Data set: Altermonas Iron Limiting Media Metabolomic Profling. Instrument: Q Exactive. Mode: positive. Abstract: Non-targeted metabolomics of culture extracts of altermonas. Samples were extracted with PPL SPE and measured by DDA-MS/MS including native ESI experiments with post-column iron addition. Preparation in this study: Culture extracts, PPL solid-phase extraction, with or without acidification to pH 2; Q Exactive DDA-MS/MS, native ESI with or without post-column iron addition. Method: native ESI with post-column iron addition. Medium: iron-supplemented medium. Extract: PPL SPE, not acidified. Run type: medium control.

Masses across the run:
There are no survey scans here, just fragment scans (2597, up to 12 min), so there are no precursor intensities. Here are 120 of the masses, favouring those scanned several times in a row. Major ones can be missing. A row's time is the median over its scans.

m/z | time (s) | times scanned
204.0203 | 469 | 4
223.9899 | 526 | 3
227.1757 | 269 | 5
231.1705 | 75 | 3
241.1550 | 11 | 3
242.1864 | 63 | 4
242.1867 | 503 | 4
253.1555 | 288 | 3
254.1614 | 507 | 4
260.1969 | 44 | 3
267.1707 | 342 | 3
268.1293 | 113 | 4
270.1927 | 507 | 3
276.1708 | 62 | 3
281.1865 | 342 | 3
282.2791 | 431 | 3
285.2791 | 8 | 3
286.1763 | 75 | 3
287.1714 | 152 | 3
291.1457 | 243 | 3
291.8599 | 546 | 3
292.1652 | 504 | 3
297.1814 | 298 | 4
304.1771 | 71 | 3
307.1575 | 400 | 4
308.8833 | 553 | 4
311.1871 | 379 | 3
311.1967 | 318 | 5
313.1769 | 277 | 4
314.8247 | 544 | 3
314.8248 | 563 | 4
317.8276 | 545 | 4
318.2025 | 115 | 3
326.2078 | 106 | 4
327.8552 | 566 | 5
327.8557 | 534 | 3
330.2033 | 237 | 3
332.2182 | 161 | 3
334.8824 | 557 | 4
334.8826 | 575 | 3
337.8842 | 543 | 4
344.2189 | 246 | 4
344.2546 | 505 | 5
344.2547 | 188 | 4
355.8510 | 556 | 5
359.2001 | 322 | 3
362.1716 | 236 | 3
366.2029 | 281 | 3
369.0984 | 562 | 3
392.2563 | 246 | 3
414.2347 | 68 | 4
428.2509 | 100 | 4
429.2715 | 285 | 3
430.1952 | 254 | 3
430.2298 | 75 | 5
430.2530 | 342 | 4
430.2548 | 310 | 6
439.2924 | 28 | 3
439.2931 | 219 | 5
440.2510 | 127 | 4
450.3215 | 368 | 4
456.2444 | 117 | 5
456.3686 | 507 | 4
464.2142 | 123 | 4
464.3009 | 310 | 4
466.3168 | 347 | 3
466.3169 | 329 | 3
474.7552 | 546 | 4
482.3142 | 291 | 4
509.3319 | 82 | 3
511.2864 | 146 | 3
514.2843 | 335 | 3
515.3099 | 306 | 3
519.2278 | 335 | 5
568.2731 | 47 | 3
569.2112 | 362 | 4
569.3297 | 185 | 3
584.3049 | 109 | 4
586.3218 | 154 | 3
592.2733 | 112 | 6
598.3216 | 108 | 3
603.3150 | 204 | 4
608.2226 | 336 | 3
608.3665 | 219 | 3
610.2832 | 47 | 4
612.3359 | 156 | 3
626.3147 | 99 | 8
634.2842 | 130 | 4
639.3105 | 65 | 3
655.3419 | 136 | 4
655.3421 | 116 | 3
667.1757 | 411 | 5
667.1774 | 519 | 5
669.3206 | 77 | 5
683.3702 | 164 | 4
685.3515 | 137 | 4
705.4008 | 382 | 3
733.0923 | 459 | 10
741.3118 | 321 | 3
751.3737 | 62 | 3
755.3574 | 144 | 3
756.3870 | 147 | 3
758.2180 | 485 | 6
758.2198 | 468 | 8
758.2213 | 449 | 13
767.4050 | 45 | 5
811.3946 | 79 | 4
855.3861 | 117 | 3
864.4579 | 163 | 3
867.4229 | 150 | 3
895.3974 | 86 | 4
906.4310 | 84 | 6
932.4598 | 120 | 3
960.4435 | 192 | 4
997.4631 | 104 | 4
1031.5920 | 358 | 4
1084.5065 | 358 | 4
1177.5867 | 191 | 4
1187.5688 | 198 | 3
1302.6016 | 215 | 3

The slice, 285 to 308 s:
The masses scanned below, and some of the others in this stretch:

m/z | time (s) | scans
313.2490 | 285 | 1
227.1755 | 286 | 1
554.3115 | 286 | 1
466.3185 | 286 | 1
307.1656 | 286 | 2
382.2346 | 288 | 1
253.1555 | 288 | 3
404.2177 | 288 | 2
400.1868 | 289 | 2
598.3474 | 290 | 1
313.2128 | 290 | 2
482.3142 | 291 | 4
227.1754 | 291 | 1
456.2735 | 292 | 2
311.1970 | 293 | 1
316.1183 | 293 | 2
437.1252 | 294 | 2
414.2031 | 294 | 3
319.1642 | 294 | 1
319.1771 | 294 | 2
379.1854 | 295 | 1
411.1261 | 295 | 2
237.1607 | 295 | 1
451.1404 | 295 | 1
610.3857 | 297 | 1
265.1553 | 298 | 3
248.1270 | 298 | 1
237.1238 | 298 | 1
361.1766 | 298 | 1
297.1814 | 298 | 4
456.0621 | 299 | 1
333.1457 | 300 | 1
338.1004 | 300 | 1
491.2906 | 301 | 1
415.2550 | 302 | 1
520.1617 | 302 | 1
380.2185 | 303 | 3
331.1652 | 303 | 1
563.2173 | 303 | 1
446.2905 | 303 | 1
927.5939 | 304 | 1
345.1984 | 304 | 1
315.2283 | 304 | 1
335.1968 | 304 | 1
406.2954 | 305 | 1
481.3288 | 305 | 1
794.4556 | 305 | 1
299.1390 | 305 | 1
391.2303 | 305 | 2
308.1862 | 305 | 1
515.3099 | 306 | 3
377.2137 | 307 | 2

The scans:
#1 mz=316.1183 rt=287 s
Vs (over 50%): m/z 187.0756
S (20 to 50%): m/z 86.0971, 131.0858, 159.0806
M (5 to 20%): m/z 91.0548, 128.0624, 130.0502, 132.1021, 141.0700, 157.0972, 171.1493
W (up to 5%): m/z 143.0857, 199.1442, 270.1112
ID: Ion formula C17H18NO5+; adduct and structure open. Likely class: Carboxylic acids and derivatives.
Fragment ions:
- 187.0756: C12H11O2+
- 159.0806: C11H11O+
- 143.0857: C11H11+
- 141.0700: C11H9+
- 131.0858: C10H11+
- 130.0502: C5H8NO3+
- 128.0624: C10H8+•
- 91.0548: C7H7+
- 86.0971: C5H12N+

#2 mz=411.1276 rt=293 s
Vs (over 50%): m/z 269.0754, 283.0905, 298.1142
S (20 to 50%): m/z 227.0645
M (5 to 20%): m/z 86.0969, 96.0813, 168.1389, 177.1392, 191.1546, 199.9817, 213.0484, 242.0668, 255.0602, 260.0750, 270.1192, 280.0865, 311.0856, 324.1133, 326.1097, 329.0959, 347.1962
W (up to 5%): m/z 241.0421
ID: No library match. No confident formula. Low-mass fragments fit 168.1389 C10H18NO+, 96.0813 C6H10N+, 86.0969 C5H12N+.

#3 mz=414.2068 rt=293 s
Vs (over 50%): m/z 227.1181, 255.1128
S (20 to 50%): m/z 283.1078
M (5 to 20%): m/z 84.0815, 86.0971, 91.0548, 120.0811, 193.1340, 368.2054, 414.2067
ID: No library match. No confident formula. Low-mass fragments fit 120.0811 C8H10N+, 91.0548 C7H7+, 86.0971 C5H12N+, 84.0815 C5H10N+.

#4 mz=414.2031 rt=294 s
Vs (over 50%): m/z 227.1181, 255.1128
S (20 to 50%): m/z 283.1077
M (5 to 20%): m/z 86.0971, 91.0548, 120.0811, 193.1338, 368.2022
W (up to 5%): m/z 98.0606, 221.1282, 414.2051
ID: Ion C22H28N3O5+, likely [M+H]+ of C22H27N3O5; structure open. Likely class: Carboxylic acids and derivatives.
Fragment ions:
- 414.2051: C22H28N3O5+ (precursor)
- 283.1077: C16H15N2O3+
- 255.1128: C15H15N2O2+
- 227.1181: C14H15N2O+
- 221.1282: C12H17N2O2+
- 193.1338: C11H17N2O+
- 120.0811: C8H10N+
- 98.0606: C5H8NO+
- 91.0548: C7H7+
- 86.0971: C5H12N+

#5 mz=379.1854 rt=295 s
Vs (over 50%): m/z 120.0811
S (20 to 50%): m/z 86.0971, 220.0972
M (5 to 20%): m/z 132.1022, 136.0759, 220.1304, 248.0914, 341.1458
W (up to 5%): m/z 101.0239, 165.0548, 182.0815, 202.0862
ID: Ion C19H27N2O6+, likely [M+H]+ of C19H26N2O6; structure open. Likely class: Carboxylic acids and derivatives.
Fragment ions:
- 248.0914: C13H14NO4+
- 220.0972: C12H14NO3+
- 202.0862: C12H12NO2+
- 182.0815: C9H12NO3+
- 165.0548: C9H9O3+
- 136.0759: C8H10NO+
- 132.1022: C6H14NO2+
- 120.0811: C8H10N+
- 101.0239: C4H5O3+
- 86.0971: C5H12N+

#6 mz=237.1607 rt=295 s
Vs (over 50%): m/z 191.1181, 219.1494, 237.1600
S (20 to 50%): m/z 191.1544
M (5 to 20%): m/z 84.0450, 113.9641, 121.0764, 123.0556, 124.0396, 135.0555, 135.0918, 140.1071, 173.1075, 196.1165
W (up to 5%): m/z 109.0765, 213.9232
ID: Ion formula C13H21N2O2+; adduct and structure open.
Fragment ions:
- 237.1600: C13H21N2O2+ (precursor)
- 219.1494: C13H19N2O+ (H2O lost)
- 191.1544: C12H19N2+ (CH2O2 lost)
- 191.1181: C11H15N2O+ (C2H6O lost)
- 173.1075: C11H13N2+
- 140.1071: C8H14NO+ (C5H7NO lost)
- 135.0918: C8H11N2+
- 135.0555: C7H7N2O+
- 124.0396: C6H6NO2+
- 123.0556: C6H7N2O+
- 121.0764: C7H9N2+
- 109.0765: C6H9N2+
- 84.0450: C4H6NO+

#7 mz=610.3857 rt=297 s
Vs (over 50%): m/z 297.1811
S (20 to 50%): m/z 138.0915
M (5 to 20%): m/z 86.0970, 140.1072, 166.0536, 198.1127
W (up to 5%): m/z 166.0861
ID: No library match. Formula candidates: C35H52N3O6+, score 0.22. Low-mass fragments fit 140.1072 C8H14NO+, 138.0915 C8H12NO+, 86.0970 C5H12N+.

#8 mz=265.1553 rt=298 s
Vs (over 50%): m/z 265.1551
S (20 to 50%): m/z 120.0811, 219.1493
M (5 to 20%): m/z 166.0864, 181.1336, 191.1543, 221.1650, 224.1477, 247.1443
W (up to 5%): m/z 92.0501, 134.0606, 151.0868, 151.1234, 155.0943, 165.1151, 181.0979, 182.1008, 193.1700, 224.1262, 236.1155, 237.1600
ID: Ion C14H21N2O3+, likely [M+H]+ of C14H20N2O3; structure open.
Fragment ions:
- 265.1551: C14H21N2O3+ (precursor)
- 247.1443: C14H19N2O2+ (H2O lost)
- 237.1600: C13H21N2O2+ (CO lost)
- 236.1155: C12H16N2O3+•
- 221.1650: C13H21N2O+ (CO2 lost)
- 219.1493: C13H19N2O+ (CH2O2 lost)
- 193.1700: C12H21N2+ (C2O3 lost)
- 191.1543: C12H19N2+ (C2H2O3 lost)
- 181.1336: C10H17N2O+ (C4H4O2 lost)
- 181.0979: C9H13N2O2+ (C5H8O lost)
- 166.0864: C9H12NO2+ (C5H9NO lost)
- 151.1234: C9H15N2+
- 151.0868: C8H11N2O+
- 134.0606: C8H8NO+
- 120.0811: C8H10N+
- 92.0501: C6H6N+

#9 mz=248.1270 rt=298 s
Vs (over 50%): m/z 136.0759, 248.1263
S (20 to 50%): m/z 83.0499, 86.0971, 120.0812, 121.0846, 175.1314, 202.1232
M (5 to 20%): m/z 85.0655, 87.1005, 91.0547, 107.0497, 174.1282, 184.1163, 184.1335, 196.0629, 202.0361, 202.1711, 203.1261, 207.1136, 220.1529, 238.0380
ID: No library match. No confident formula. Low-mass fragments fit 174.1282 C12H16N+, 136.0759 C8H10NO+, 120.0812 C8H10N+, 107.0497 C7H7O+, 91.0547 C7H7+, 86.0971 C5H12N+, 85.0655 C5H9O+, 83.0499 C5H7O+. Often a marker: 136.0759 (tyrosine immonium), 120.0812 (phenylalanine immonium), 86.0971 (leucine or isoleucine immonium); isomers are possible.

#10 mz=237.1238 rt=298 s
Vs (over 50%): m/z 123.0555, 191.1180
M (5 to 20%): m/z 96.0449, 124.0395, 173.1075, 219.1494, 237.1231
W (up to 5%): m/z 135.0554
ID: Ion formula C12H17N2O3+; adduct and structure open. Likely class: Carboxylic acids and derivatives.
Fragment ions:
- 237.1231: C12H17N2O3+ (precursor)
- 191.1180: C11H15N2O+ (CH2O2 lost)
- 173.1075: C11H13N2+ (CH2O2 + H2O lost)
- 135.0554: C7H7N2O+
- 124.0395: C6H6NO2+
- 123.0555: C6H7N2O+
- 96.0449: C5H6NO+

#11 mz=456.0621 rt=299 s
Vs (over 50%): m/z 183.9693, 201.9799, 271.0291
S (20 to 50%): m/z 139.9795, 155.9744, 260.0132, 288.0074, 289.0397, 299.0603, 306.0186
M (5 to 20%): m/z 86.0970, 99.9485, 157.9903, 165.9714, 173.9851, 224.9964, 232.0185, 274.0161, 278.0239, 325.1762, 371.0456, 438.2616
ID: Likely iron adduct ion: FeC14H26NO10S+.

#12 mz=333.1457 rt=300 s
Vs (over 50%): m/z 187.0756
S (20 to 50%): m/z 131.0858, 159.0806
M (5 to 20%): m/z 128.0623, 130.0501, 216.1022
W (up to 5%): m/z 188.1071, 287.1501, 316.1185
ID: Ion formula C17H21N2O5+; adduct and structure open. Likely class: Carboxylic acids and derivatives.
Fragment ions:
- 316.1185: C17H18NO5+ (NH3 lost)
- 216.1022: C13H14NO2+
- 188.1071: C12H14NO+
- 187.0756: C12H11O2+
- 159.0806: C11H11O+
- 131.0858: C10H11+
- 130.0501: C5H8NO3+

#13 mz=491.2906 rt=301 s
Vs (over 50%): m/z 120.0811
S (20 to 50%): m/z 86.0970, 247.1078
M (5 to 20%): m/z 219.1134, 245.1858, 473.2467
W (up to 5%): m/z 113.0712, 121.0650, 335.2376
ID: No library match. Formula candidates: C23H44N2O7P+, score 0.09. Low-mass fragments fit 120.0811 C8H10N+, 86.0970 C5H12N+. Often a marker: 120.0811 (phenylalanine immonium), 86.0970 (leucine or isoleucine immonium); isomers are possible.

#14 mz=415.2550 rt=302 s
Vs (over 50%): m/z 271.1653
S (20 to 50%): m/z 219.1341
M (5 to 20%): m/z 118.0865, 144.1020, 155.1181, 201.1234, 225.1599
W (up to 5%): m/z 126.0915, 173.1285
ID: Formula only (level 4): C19H34N4O6, [M+H]+.
Fragment ions:
- 271.1653: C13H23N2O4+
- 225.1599: C12H21N2O2+
- 219.1341: C9H19N2O4+
- 201.1234: C9H17N2O3+
- 173.1285: C8H17N2O2+
- 155.1181: C8H15N2O+
- 144.1020: C7H14NO2+
- 126.0915: C7H12NO+
- 118.0865: C5H12NO2+

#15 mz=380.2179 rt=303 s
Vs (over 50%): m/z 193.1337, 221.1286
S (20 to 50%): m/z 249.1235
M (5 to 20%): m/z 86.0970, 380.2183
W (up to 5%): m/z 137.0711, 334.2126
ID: Ion formula C19H30N3O5+; adduct and structure open. Likely class: Carboxylic acids and derivatives.
Fragment ions:
- 380.2183: C19H30N3O5+ (precursor)
- 334.2126: C18H28N3O3+ (CH2O2 lost)
- 249.1235: C13H17N2O3+
- 221.1286: C12H17N2O2+
- 193.1337: C11H17N2O+
- 137.0711: C7H9N2O+
- 86.0970: C5H12N+

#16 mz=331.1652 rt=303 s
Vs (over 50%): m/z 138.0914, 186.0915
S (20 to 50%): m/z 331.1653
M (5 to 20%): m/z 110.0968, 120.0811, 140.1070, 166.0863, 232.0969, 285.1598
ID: Ion formula C18H23N2O4+; adduct and structure open. Likely class: Carboxylic acids and derivatives.
Fragment ions:
- 331.1653: C18H23N2O4+ (precursor)
- 285.1598: C17H21N2O2+ (CH2O2 lost)
- 232.0969: C13H14NO3+ (C5H9NO lost)
- 186.0915: C12H12NO+
- 166.0863: C9H12NO2+
- 140.1070: C8H14NO+
- 138.0914: C8H12NO+
- 120.0811: C8H10N+
- 110.0968: C7H12N+

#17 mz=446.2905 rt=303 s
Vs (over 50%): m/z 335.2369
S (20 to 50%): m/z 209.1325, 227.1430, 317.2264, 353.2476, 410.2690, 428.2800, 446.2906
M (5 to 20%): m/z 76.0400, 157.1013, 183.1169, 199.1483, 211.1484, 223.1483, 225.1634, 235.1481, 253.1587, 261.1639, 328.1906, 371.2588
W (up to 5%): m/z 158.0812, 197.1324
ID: Level 3: related to the [M+H-H2O]+ ion of glycocholic acid, CC(CCC(=O)NCC(=O)O)C1CCC2C3C(O)CC4CC(O)CCC4(C)C3CC(O)C12C, with -H2 (-2.0157 Da). That gives C26H40NO5+. The link is tentative.
Fragment ions:
- 446.2906: C26H40NO5+ (precursor)
- 428.2800: C26H38NO4+ (H2O lost)
- 410.2690: C26H36NO3+ (2 H2O lost)
- 353.2476: C24H33O2+ (C2H7NO3 lost)
- 335.2369: C24H31O+
- 317.2264: C24H29+
- 253.1587: C18H21O+
- 235.1481: C18H19+
- 227.1430: C16H19O+
- 225.1634: C17H21+
- 223.1483: C17H19+
- 211.1484: C16H19+
- 209.1325: C16H17+
- 199.1483: C15H19+
- 197.1324: C15H17+
- 183.1169: C14H15+
- 158.0812: C7H12NO3+
- 157.1013: C12H13+
- 76.0400: C2H6NO2+

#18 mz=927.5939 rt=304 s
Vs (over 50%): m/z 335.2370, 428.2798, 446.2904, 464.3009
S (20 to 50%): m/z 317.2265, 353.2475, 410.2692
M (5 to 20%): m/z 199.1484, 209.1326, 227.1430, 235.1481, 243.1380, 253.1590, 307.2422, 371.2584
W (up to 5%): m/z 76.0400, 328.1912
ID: Ion formula C52H83N2O12+; adduct and structure open. Likely class: Steroids and steroid derivatives.
Fragment ions:
- 464.3009: C26H42NO6+
- 446.2904: C26H40NO5+
- 428.2798: C26H38NO4+
- 410.2692: C26H36NO3+
- 371.2584: C24H35O3+
- 353.2475: C24H33O2+
- 335.2370: C24H31O+
- 328.1912: C20H26NO3+
- 317.2265: C24H29+
- 307.2422: C23H31+
- 253.1590: C18H21O+
- 243.1380: C16H19O2+
- 235.1481: C18H19+
- 227.1430: C16H19O+
- 209.1326: C16H17+
- 199.1484: C15H19+
- 76.0400: C2H6NO2+

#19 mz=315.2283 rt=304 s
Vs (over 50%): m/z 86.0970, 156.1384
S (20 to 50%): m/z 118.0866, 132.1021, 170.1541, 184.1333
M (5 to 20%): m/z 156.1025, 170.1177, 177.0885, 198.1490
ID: Ion C16H31N2O4+, likely [M+H]+ of C16H30N2O4; structure open. Likely class: Carboxylic acids and derivatives.
Fragment ions:
- 198.1490: C11H20NO2+
- 184.1333: C10H18NO2+
- 170.1541: C10H20NO+
- 170.1177: C9H16NO2+
- 156.1384: C9H18NO+
- 156.1025: C8H14NO2+
- 132.1021: C6H14NO2+
- 118.0866: C5H12NO2+
- 86.0970: C5H12N+

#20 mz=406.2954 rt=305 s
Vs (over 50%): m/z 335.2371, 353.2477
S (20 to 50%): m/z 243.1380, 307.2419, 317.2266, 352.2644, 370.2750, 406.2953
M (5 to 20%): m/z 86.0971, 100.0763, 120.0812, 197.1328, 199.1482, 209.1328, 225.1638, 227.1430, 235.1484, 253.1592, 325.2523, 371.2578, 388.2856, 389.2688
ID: Ion formula C24H40NO4+; adduct and structure open. Likely class: Steroids and steroid derivatives.
Fragment ions:
- 406.2953: C24H40NO4+ (precursor)
- 389.2688: C24H37O4+ (NH3 lost)
- 388.2856: C24H38NO3+ (H2O lost)
- 371.2578: C24H35O3+ (H2O + NH3 lost)
- 370.2750: C24H36NO2+ (2 H2O lost)
- 353.2477: C24H33O2+ (2 H2O + NH3 lost)
- 352.2644: C24H34NO+ (3 H2O lost)
- 335.2371: C24H31O+
- 325.2523: C23H33O+
- 317.2266: C24H29+
- 307.2419: C23H31+
- 209.1328: C16H17+
- 199.1482: C15H19+
- 197.1328: C15H17+
- 120.0812: C8H10N+
- 100.0763: C5H10NO+
- 86.0971: C5H12N+

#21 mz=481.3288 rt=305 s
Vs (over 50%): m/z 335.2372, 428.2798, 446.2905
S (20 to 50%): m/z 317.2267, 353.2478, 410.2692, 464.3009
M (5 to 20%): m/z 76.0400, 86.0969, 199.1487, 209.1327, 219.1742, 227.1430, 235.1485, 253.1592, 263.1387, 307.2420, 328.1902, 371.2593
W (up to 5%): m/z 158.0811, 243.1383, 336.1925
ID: Tentatively 7-oxo-glycodeoxycholate, CC(CCC(=O)NCC(=O)O)C1CCC2C3C(=O)CC4CC(O)CCC4(C)C3CC(O)C12C (C26H41NO6, [M+NH4]+). Likely class: Steroids and steroid derivatives.
Ranked candidates for C26H41NO6 [M+NH4]+:
- 7-oxo-glycodeoxycholate, CC(CCC(=O)NCC(=O)O)C1CCC2C3C(=O)CC4CC(O)CCC4(C)C3CC(O)C12C, p=0.60
- not listed, p=0.40
Fragment ions:
- 464.3009: C26H42NO6+ (NH3 lost)
- 446.2905: C26H40NO5+ (H2O + NH3 lost)
- 428.2798: C26H38NO4+ (2 H2O + NH3 lost)
- 410.2692: C26H36NO3+
- 371.2593: C24H35O3+
- 353.2478: C24H33O2+
- 335.2372: C24H31O+
- 317.2267: C24H29+
- 307.2420: C23H31+
- 263.1387: C14H19N2O3+
- 253.1592: C18H21O+
- 243.1383: C16H19O2+
- 235.1485: C18H19+
- 227.1430: C16H19O+
- 219.1742: C15H23O+
- 209.1327: C16H17+
- 199.1487: C15H19+
- 158.0811: C7H12NO3+
- 86.0969: C5H12N+
- 76.0400: C2H6NO2+

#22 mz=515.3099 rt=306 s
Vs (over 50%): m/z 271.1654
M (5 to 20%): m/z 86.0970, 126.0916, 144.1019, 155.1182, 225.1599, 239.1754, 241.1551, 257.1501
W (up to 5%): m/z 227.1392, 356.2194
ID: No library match. No confident formula. Low-mass fragments fit 155.1182 C8H15N2O+, 144.1019 C7H14NO2+, 126.0916 C7H12NO+, 86.0970 C5H12N+.

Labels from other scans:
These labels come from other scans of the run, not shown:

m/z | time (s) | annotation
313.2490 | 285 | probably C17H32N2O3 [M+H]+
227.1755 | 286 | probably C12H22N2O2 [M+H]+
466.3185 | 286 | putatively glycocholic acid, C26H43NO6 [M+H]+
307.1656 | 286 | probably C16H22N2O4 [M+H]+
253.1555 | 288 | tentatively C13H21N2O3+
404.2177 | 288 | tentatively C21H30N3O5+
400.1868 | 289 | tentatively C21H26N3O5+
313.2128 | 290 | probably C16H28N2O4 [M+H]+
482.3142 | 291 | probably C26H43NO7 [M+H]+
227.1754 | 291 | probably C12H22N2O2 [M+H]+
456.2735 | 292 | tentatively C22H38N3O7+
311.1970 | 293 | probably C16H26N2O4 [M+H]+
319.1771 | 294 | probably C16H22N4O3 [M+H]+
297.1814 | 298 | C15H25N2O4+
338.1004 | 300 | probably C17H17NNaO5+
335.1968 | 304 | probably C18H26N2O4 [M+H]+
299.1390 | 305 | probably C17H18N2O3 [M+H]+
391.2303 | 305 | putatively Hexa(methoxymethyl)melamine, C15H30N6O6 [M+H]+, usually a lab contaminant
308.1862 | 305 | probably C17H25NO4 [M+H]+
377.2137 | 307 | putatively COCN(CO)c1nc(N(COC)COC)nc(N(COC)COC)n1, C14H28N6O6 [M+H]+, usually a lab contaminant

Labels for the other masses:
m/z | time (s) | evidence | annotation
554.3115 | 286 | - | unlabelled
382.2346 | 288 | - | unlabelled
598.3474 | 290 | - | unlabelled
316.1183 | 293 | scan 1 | C17H18NO5+
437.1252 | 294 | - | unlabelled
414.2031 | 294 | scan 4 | probably C22H27N3O5 [M+H]+
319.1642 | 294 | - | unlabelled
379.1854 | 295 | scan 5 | probably C19H26N2O6 [M+H]+
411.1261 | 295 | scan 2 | unlabelled
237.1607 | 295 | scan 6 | C13H21N2O2+
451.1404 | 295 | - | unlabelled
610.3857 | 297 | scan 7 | unlabelled
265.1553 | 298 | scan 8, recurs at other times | probably C14H20N2O3 [M+H]+ (perhaps background, or a peak's tail)
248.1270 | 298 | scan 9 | unlabelled
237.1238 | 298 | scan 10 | C12H17N2O3+
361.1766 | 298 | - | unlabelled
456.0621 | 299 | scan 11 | probably an iron adduct ion
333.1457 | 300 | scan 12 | C17H21N2O5+
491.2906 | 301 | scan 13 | unlabelled
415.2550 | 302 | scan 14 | probably C19H34N4O6 [M+H]+
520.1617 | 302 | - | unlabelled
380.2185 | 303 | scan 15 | C19H30N3O5+
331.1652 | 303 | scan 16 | C18H23N2O4+
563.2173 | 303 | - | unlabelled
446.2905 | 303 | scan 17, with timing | probably [M+H-H2O]+ of the molecule that gives 481.3288 (tentatively 7-oxo-glycodeoxycholate)
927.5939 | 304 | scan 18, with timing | probably [2M+H]+ of the molecule that gives 481.3288 (tentatively 7-oxo-glycodeoxycholate)
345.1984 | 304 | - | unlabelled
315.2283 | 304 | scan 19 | probably C16H30N2O4 [M+H]+
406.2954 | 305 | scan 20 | C24H40NO4+
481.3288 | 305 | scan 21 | tentatively 7-oxo-glycodeoxycholate, C26H41NO6 [M+NH4]+
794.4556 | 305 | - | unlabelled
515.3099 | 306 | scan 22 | unlabelled

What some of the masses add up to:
- At 305 s, 3 masses probably come from one molecule, tentatively 7-oxo-glycodeoxycholate (C26H41NO6): 481.3288 [M+NH4]+, 446.2905 [M+H-H2O]+ and 927.5939 [2M+H]+.